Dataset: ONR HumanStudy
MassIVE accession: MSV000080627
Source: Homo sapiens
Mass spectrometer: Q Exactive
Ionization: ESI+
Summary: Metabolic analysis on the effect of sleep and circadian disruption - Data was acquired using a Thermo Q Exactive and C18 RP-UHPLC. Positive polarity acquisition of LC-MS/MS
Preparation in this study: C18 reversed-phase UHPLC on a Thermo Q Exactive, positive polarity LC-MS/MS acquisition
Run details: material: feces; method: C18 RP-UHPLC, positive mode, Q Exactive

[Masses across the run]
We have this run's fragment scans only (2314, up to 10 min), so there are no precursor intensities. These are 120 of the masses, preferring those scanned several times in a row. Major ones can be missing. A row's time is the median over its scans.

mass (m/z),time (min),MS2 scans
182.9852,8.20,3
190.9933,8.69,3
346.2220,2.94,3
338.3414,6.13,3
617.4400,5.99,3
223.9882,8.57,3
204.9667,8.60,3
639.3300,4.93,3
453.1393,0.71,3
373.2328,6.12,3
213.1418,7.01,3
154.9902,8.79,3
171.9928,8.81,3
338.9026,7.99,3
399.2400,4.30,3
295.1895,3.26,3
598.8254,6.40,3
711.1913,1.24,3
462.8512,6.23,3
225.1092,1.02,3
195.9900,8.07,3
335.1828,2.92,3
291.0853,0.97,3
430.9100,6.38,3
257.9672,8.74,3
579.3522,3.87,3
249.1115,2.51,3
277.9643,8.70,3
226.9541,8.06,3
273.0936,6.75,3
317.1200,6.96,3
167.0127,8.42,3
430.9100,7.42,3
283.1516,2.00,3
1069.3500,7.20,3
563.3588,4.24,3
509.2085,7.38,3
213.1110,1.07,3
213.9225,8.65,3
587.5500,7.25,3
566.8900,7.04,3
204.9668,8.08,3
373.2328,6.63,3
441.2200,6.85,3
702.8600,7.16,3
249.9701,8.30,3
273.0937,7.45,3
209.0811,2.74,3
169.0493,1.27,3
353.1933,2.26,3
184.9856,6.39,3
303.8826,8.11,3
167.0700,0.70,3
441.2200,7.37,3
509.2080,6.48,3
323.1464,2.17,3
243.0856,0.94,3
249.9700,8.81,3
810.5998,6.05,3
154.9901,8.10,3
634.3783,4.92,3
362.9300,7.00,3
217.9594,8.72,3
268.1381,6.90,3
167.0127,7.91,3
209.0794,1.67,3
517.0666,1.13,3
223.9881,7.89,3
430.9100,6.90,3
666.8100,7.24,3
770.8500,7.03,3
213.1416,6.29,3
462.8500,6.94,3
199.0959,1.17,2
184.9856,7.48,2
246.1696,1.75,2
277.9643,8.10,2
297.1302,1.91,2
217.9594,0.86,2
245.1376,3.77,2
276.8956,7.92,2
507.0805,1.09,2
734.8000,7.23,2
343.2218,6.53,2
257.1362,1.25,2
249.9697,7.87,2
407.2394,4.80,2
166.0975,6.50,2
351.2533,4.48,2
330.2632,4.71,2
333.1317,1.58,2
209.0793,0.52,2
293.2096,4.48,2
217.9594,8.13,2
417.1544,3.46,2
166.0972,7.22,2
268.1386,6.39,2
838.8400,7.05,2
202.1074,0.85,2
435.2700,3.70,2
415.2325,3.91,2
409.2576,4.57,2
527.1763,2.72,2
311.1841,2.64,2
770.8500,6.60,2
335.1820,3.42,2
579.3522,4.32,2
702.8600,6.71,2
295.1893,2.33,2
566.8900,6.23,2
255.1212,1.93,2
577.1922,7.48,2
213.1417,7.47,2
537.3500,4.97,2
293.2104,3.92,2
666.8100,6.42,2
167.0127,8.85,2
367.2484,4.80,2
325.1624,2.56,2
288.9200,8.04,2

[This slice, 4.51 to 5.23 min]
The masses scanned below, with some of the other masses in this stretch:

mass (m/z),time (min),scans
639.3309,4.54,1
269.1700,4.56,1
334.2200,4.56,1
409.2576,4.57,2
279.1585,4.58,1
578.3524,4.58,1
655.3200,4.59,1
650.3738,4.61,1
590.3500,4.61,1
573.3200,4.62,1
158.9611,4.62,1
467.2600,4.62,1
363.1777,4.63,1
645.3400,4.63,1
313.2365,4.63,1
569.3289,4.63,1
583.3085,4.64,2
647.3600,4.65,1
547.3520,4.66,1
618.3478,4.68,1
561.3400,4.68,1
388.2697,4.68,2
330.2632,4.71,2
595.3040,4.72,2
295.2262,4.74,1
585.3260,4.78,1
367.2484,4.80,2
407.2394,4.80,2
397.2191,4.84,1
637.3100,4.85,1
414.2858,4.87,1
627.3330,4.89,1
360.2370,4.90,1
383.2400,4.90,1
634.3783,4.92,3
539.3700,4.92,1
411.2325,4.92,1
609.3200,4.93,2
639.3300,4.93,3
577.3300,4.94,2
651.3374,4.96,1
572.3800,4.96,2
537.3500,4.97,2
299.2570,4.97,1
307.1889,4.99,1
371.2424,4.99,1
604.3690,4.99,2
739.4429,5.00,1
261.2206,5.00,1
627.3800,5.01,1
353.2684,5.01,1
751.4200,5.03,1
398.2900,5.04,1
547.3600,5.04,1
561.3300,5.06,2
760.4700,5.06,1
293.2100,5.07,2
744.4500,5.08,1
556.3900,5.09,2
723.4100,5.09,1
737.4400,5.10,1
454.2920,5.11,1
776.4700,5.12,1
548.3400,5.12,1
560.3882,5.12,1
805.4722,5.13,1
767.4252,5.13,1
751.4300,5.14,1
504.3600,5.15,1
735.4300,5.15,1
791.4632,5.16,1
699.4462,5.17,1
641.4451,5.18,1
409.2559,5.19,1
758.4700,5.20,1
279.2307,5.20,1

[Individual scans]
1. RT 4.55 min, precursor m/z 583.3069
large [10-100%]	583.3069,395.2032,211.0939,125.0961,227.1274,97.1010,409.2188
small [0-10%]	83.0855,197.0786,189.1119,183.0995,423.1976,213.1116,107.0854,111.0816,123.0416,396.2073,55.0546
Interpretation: Ion formula probably C28H48NaO11+. Estimated probability 0.57.
Peak assignments: 55.0546 = C4H7+; 83.0855 = C6H11+; 97.1010 = C7H13+; 107.0854 = C8H11+; 111.0816 = C7H11O+; 123.0416 = C5H8NaO2+; 183.0995 = C8H16NaO3+; 189.1119 = C9H17O4+; 197.0786 = C8H14NaO4+; 211.0939 = C9H16NaO4+; 213.1116 = C11H17O4+; 227.1274 = C12H19O4+; 395.2032 = C19H32NaO7+; 423.1976 = C20H32NaO8+; 583.3069 = C28H48NaO11+ precursor

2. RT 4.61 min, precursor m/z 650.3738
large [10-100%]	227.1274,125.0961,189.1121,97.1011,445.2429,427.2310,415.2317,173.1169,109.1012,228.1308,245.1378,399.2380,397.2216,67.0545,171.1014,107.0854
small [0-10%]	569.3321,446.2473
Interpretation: Ion formula probably C31H56NO13+.
Peak assignments: 67.0545 = C5H7+; 97.1011 = C7H13+; 107.0854 = C8H11+; 109.1012 = C8H13+; 171.1014 = C9H15O3+; 173.1169 = C9H17O3+; 189.1121 = C9H17O4+; 227.1274 = C12H19O4+; 245.1378 = C12H21O5+; 397.2216 = C21H33O7+; 399.2380 = C21H35O7+; 415.2317 = C21H35O8+; 427.2310 = C22H35O8+; 445.2429 = C22H37O9+; 569.3321 = C30H49O10+

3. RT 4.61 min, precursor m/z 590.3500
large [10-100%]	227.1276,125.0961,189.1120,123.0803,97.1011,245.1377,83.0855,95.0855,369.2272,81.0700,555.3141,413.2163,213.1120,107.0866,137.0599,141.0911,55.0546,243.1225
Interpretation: Ion formula probably C29H52NO11+. Estimated probability 0.67.
Peak assignments: 55.0546 = C4H7+; 81.0700 = C6H9+; 83.0855 = C6H11+; 95.0855 = C7H11+; 97.1011 = C7H13+; 107.0866 = C8H11+; 137.0599 = C8H9O2+; 141.0911 = C8H13O2+; 189.1120 = C9H17O4+; 213.1120 = C11H17O4+; 227.1276 = C12H19O4+; 243.1225 = C12H19O5+; 245.1377 = C12H21O5+; 369.2272 = C20H33O6+; 413.2163 = C21H33O8+; 555.3141 = C29H47O10+

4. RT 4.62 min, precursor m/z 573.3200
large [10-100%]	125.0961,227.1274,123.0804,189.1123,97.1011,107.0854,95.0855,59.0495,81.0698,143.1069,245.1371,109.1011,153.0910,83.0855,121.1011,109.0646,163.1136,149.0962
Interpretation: By mass alone: 121.1011 C9H13+, 109.1011 C8H13+, 107.0854 C8H11+, 97.1011 C7H13+, 95.0855 C7H11+, 83.0855 C6H11+, 81.0698 C6H9+, 59.0495 C3H7O+. Ranked ion formulas (unconfirmed): C36H45O6+, score 0.24.

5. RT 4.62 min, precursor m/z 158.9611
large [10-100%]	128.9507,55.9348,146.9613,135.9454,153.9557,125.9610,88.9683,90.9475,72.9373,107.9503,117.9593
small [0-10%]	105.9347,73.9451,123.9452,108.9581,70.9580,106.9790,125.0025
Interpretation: Likely inorganic or metal-containing ion. Estimated probability 0.80.

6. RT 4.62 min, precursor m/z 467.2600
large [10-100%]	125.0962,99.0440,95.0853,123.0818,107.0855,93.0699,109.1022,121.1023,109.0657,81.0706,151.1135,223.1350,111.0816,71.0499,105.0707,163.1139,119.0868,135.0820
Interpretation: Ion formula probably C23H40NaO8+. This ion alone may not settle the call. Estimated probability 0.71.
Peak assignments: 71.0499 = C4H7O+; 81.0706 = C6H9+; 93.0699 = C7H9+; 95.0853 = C7H11+; 99.0440 = C5H7O2+; 105.0707 = C8H9+; 107.0855 = C8H11+; 109.0657 = C7H9O+; 109.1022 = C8H13+

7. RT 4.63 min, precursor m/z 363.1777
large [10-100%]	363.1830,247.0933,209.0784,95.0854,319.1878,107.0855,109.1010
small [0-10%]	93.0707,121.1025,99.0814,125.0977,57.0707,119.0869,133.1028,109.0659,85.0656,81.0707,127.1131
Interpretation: Precursor loses CO2 to 319.1878. By mass alone: 109.1010 C8H13+, 109.0659 C7H9O+, 107.0855 C8H11+, 99.0814 C6H11O+, 95.0854 C7H11+, 93.0707 C7H9+, 85.0656 C5H9O+, 81.0707 C6H9+, 57.0707 C4H9+.

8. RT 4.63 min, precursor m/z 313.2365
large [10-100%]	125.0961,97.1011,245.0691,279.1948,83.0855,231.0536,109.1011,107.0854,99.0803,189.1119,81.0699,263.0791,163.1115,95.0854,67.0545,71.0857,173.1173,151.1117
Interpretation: Likely formula C18H32O4 ([M+H]+, ion C18H33O4+). Estimated probability 0.82.
Peak assignments: 67.0545 = C5H7+; 71.0857 = C5H11+; 81.0699 = C6H9+; 83.0855 = C6H11+; 95.0854 = C7H11+; 97.1011 = C7H13+; 99.0803 = C6H11O+; 107.0854 = C8H11+; 109.1011 = C8H13+; 151.1117 = C10H15O+; 163.1115 = C11H15O+; 173.1173 = C9H17O3+; 189.1119 = C9H17O4+; 279.1948 = C17H27O3+

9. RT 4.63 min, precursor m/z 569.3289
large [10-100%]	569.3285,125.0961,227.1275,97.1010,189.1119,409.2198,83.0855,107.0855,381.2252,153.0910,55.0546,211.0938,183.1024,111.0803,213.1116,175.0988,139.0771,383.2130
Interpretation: Ion formula probably C28H50NaO10+.
Peak assignments: 55.0546 = C4H7+; 83.0855 = C6H11+; 97.1010 = C7H13+; 107.0855 = C8H11+; 111.0803 = C7H11O+; 153.0910 = C9H13O2+; 183.1024 = C10H15O3+; 189.1119 = C9H17O4+; 211.0938 = C9H16NaO4+; 213.1116 = C11H17O4+; 227.1275 = C12H19O4+; 409.2198 = C20H34NaO7+; 569.3285 = C28H50NaO10+ precursor

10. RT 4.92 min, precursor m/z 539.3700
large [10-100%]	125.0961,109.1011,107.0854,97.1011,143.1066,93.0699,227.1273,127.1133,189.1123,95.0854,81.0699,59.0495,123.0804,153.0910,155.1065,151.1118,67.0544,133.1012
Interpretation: By mass alone: 133.1012 C10H13+, 109.1011 C8H13+, 107.0854 C8H11+, 97.1011 C7H13+, 95.0854 C7H11+, 93.0699 C7H9+, 81.0699 C6H9+, 67.0544 C5H7+, 59.0495 C3H7O+. Ranked ion formulas (unconfirmed): C34H51O5+, score 0.14; C29H51N2O7+, score 0.13.

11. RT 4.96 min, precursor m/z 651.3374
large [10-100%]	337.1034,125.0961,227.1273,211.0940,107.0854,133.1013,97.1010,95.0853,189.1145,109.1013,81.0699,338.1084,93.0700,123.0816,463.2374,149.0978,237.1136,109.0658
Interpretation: By mass alone: 133.1013 C10H13+, 109.1013 C8H13+, 109.0658 C7H9O+, 107.0854 C8H11+, 97.1010 C7H13+, 95.0853 C7H11+, 93.0700 C7H9+, 81.0699 C6H9+.

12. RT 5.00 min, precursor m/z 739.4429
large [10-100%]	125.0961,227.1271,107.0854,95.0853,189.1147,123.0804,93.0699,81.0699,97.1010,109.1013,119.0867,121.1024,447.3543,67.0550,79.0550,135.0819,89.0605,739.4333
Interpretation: By mass alone: 119.0867 C9H11+, 109.1013 C8H13+, 107.0854 C8H11+, 97.1010 C7H13+, 95.0853 C7H11+, 93.0699 C7H9+, 89.0605 C4H9O2+, 81.0699 C6H9+, 79.0550 C6H7+, 67.0550 C5H7+.

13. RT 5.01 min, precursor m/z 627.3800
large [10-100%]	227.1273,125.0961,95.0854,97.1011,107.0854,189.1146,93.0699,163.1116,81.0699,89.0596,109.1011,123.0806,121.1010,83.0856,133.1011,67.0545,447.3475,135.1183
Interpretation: By mass alone: 133.1011 C10H13+, 121.1010 C9H13+, 109.1011 C8H13+, 107.0854 C8H11+, 97.1011 C7H13+, 95.0854 C7H11+, 93.0699 C7H9+, 89.0596 C4H9O2+, 83.0856 C6H11+, 81.0699 C6H9+, 67.0545 C5H7+.

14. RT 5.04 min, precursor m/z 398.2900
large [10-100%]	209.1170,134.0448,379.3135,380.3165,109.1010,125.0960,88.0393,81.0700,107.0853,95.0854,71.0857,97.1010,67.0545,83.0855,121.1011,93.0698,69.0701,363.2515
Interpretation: Tentatively the lipid FA 18:1 amide of aspartic acid (C22H39NO5, [M+H]+). Estimated probability 0.53.
Peak assignments: 67.0545 = C5H7+; 69.0701 = C5H9+; 71.0857 = C5H11+; 81.0700 = C6H9+; 83.0855 = C6H11+; 88.0393 = C3H6NO2+; 93.0698 = C7H9+; 95.0854 = C7H11+; 97.1010 = C7H13+; 107.0853 = C8H11+; 109.1010 = C8H13+; 121.1011 = C9H13+; 134.0448 = C4H8NO4+; 209.1170 = C12H17O3+; 363.2515 = C22H35O4+

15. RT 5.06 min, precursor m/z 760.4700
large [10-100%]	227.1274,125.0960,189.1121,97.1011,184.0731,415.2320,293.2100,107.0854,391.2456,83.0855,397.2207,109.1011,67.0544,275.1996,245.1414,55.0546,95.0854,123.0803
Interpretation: By mass alone: 109.1011 C8H13+, 107.0854 C8H11+, 97.1011 C7H13+, 95.0854 C7H11+, 83.0855 C6H11+, 67.0544 C5H7+, 55.0546 C4H7+.

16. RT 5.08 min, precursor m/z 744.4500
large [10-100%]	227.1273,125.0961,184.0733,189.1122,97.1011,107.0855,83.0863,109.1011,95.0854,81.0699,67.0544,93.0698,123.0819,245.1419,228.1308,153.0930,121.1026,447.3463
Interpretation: By mass alone: 109.1011 C8H13+, 107.0855 C8H11+, 97.1011 C7H13+, 95.0854 C7H11+, 93.0698 C7H9+, 83.0863 C6H11+, 81.0699 C6H9+, 67.0544 C5H7+.

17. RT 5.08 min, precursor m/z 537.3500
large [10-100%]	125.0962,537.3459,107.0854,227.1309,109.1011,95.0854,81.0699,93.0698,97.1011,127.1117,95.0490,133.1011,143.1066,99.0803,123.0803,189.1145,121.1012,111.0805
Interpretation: By mass alone: 133.1011 C10H13+, 121.1012 C9H13+, 109.1011 C8H13+, 107.0854 C8H11+, 97.1011 C7H13+, 95.0854 C7H11+, 93.0698 C7H9+, 81.0699 C6H9+.

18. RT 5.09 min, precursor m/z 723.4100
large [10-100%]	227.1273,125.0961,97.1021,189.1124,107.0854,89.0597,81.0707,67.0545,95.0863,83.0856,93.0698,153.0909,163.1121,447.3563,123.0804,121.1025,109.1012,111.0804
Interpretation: By mass alone: 109.1012 C8H13+, 107.0854 C8H11+, 97.1021 C7H13+, 95.0863 C7H11+, 93.0698 C7H9+, 89.0597 C4H9O2+, 83.0856 C6H11+, 81.0707 C6H9+, 67.0545 C5H7+. Ranked ion formulas (unconfirmed): C42H59O10+, score 0.30.

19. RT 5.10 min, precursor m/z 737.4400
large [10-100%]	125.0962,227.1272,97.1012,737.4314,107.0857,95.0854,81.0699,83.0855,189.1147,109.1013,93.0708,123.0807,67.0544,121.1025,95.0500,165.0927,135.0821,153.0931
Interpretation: By mass alone: 109.1013 C8H13+, 107.0857 C8H11+, 97.1012 C7H13+, 95.0854 C7H11+, 95.0500 C6H7O+, 93.0708 C7H9+, 83.0855 C6H11+, 81.0699 C6H9+, 67.0544 C5H7+.

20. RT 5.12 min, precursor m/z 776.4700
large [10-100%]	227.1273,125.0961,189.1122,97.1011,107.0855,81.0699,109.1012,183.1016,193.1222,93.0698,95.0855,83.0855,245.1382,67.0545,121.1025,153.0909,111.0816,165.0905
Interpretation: By mass alone: 111.0816 C7H11O+, 109.1012 C8H13+, 107.0855 C8H11+, 97.1011 C7H13+, 95.0855 C7H11+, 93.0698 C7H9+, 83.0855 C6H11+, 81.0699 C6H9+, 67.0545 C5H7+.

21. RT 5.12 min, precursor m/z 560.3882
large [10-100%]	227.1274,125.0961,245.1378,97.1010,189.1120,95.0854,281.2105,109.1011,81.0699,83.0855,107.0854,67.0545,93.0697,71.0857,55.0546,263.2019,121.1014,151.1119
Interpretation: By mass alone: 121.1014 C9H13+, 109.1011 C8H13+, 107.0854 C8H11+, 97.1010 C7H13+, 95.0854 C7H11+, 93.0697 C7H9+, 83.0855 C6H11+, 81.0699 C6H9+, 71.0857 C5H11+, 67.0545 C5H7+, 55.0546 C4H7+.

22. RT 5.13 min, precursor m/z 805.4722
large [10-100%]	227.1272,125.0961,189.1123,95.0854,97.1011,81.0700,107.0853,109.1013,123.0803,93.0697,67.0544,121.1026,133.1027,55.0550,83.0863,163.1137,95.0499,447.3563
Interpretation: Ion formula probably C44H69O13+. Estimated probability 0.86.
Peak assignments: 55.0550 = C4H7+; 67.0544 = C5H7+; 81.0700 = C6H9+; 83.0863 = C6H11+; 93.0697 = C7H9+; 95.0499 = C6H7O+; 95.0854 = C7H11+; 97.1011 = C7H13+; 107.0853 = C8H11+; 109.1013 = C8H13+; 189.1123 = C9H17O4+; 227.1272 = C12H19O4+

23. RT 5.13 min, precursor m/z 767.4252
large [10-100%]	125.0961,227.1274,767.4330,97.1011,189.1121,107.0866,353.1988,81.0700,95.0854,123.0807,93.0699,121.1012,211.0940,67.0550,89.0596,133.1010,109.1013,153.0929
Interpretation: By mass alone: 133.1010 C10H13+, 121.1012 C9H13+, 109.1013 C8H13+, 107.0866 C8H11+, 97.1011 C7H13+, 95.0854 C7H11+, 93.0699 C7H9+, 89.0596 C4H9O2+, 81.0700 C6H9+, 67.0550 C5H7+.

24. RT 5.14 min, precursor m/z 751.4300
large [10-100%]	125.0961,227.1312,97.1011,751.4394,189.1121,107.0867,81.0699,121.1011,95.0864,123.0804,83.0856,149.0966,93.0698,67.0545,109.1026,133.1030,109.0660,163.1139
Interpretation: By mass alone: 149.0966 C10H13O+, 121.1011 C9H13+, 107.0867 C8H11+, 97.1011 C7H13+, 95.0864 C7H11+, 93.0698 C7H9+, 83.0856 C6H11+, 81.0699 C6H9+, 67.0545 C5H7+.

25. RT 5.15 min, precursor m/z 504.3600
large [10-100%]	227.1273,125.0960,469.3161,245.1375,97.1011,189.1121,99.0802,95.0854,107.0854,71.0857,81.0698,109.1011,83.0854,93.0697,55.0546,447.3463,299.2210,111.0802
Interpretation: By mass alone: 109.1011 C8H13+, 107.0854 C8H11+, 97.1011 C7H13+, 95.0854 C7H11+, 93.0697 C7H9+, 83.0854 C6H11+, 81.0698 C6H9+, 71.0857 C5H11+, 55.0546 C4H7+.

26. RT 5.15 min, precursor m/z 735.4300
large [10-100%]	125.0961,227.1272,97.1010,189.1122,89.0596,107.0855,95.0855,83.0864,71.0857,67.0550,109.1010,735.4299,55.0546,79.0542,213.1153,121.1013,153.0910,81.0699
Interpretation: By mass alone: 121.1013 C9H13+, 109.1010 C8H13+, 107.0855 C8H11+, 97.1010 C7H13+, 95.0855 C7H11+, 89.0596 C4H9O2+, 83.0864 C6H11+, 81.0699 C6H9+, 79.0542 C6H7+, 71.0857 C5H11+, 67.0550 C5H7+, 55.0546 C4H7+.

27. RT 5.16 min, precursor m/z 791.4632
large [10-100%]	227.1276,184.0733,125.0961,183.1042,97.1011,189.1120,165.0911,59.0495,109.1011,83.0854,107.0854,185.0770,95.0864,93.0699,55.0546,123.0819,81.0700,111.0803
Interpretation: By mass alone: 109.1011 C8H13+, 107.0854 C8H11+, 97.1011 C7H13+, 95.0864 C7H11+, 93.0699 C7H9+, 83.0854 C6H11+, 81.0700 C6H9+, 59.0495 C3H7O+, 55.0546 C4H7+.

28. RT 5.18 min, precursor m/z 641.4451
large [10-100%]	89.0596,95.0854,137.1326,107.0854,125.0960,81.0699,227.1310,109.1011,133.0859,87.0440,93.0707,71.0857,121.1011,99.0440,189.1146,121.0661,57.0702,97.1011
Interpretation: By mass alone: 137.1326 C10H17+, 121.1011 C9H13+, 109.1011 C8H13+, 107.0854 C8H11+, 97.1011 C7H13+, 95.0854 C7H11+, 93.0707 C7H9+, 89.0596 C4H9O2+, 87.0440 C4H7O2+, 81.0699 C6H9+, 71.0857 C5H11+, 57.0702 C4H9+.

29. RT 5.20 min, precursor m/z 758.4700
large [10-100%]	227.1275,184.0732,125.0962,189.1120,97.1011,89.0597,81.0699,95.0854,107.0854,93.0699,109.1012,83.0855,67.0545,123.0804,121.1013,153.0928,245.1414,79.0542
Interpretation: By mass alone: 121.1013 C9H13+, 109.1012 C8H13+, 107.0854 C8H11+, 97.1011 C7H13+, 95.0854 C7H11+, 93.0699 C7H9+, 89.0597 C4H9O2+, 83.0855 C6H11+, 81.0699 C6H9+, 79.0542 C6H7+, 67.0545 C5H7+.

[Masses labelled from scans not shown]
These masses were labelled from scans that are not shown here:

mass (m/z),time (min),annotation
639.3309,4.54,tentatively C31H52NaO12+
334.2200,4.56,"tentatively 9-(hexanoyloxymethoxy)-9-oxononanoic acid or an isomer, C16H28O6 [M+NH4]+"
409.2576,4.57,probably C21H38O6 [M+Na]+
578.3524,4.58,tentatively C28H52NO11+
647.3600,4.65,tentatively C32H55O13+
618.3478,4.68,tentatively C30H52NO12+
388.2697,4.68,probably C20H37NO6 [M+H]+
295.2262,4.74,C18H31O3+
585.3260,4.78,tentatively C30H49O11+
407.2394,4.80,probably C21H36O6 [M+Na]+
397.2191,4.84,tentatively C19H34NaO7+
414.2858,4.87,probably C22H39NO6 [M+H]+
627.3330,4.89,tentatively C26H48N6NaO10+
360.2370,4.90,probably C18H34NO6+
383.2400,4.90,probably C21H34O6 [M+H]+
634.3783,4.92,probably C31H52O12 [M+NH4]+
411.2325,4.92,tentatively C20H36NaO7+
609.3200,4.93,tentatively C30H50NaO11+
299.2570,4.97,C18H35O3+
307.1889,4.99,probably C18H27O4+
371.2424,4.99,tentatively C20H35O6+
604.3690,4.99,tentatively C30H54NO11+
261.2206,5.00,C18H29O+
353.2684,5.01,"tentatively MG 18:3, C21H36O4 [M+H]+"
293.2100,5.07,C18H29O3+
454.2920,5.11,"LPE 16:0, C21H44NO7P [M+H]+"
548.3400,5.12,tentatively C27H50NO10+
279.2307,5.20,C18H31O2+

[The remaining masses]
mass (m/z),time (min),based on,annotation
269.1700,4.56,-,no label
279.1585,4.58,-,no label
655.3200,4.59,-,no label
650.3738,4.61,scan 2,tentatively C31H56NO13+
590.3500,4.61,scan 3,tentatively C29H52NO11+
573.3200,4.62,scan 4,no label
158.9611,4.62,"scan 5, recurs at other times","probably an inorganic or metal-containing ion (perhaps background, or a peak's tail)"
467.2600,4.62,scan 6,tentatively C23H40NaO8+
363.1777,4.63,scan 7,no label
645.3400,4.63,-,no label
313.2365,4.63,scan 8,probably C18H32O4 [M+H]+
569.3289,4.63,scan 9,tentatively C28H50NaO10+
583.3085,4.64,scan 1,tentatively C28H48NaO11+
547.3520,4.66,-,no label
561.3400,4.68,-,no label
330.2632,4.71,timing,probably [M+NH4]+ of the molecule that gives 313.2365 (C18H32O4)
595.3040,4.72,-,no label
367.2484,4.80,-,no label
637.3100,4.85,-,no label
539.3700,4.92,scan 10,no label
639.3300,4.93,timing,probably [M+Na]+ of the molecule that gives 634.3783 (C31H52O12)
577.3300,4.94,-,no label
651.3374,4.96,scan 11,no label
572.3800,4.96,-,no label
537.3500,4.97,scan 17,no label
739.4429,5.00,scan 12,no label
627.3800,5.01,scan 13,no label
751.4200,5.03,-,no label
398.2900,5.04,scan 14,"tentatively FA 18:1 amide of aspartic acid, C22H39NO5 [M+H]+"
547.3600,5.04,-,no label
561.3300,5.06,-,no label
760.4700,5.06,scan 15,no label
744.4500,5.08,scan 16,no label
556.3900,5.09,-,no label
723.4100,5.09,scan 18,no label
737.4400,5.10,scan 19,no label
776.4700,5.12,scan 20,no label
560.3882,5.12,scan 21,no label
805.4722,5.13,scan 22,tentatively C44H69O13+
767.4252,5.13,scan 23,no label
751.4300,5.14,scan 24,no label
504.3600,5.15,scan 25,no label
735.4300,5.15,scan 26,no label
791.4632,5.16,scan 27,no label
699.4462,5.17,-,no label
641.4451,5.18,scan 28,no label
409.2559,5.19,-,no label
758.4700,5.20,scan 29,no label

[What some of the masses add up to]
- At 4.63 min, 2 masses probably come from one molecule, C18H32O4: 313.2365 [M+H]+ and 330.2632 [M+NH4]+.
- At 4.92 min, 2 masses probably come from one molecule, C31H52O12: 634.3783 [M+NH4]+ and 639.3300 [M+Na]+.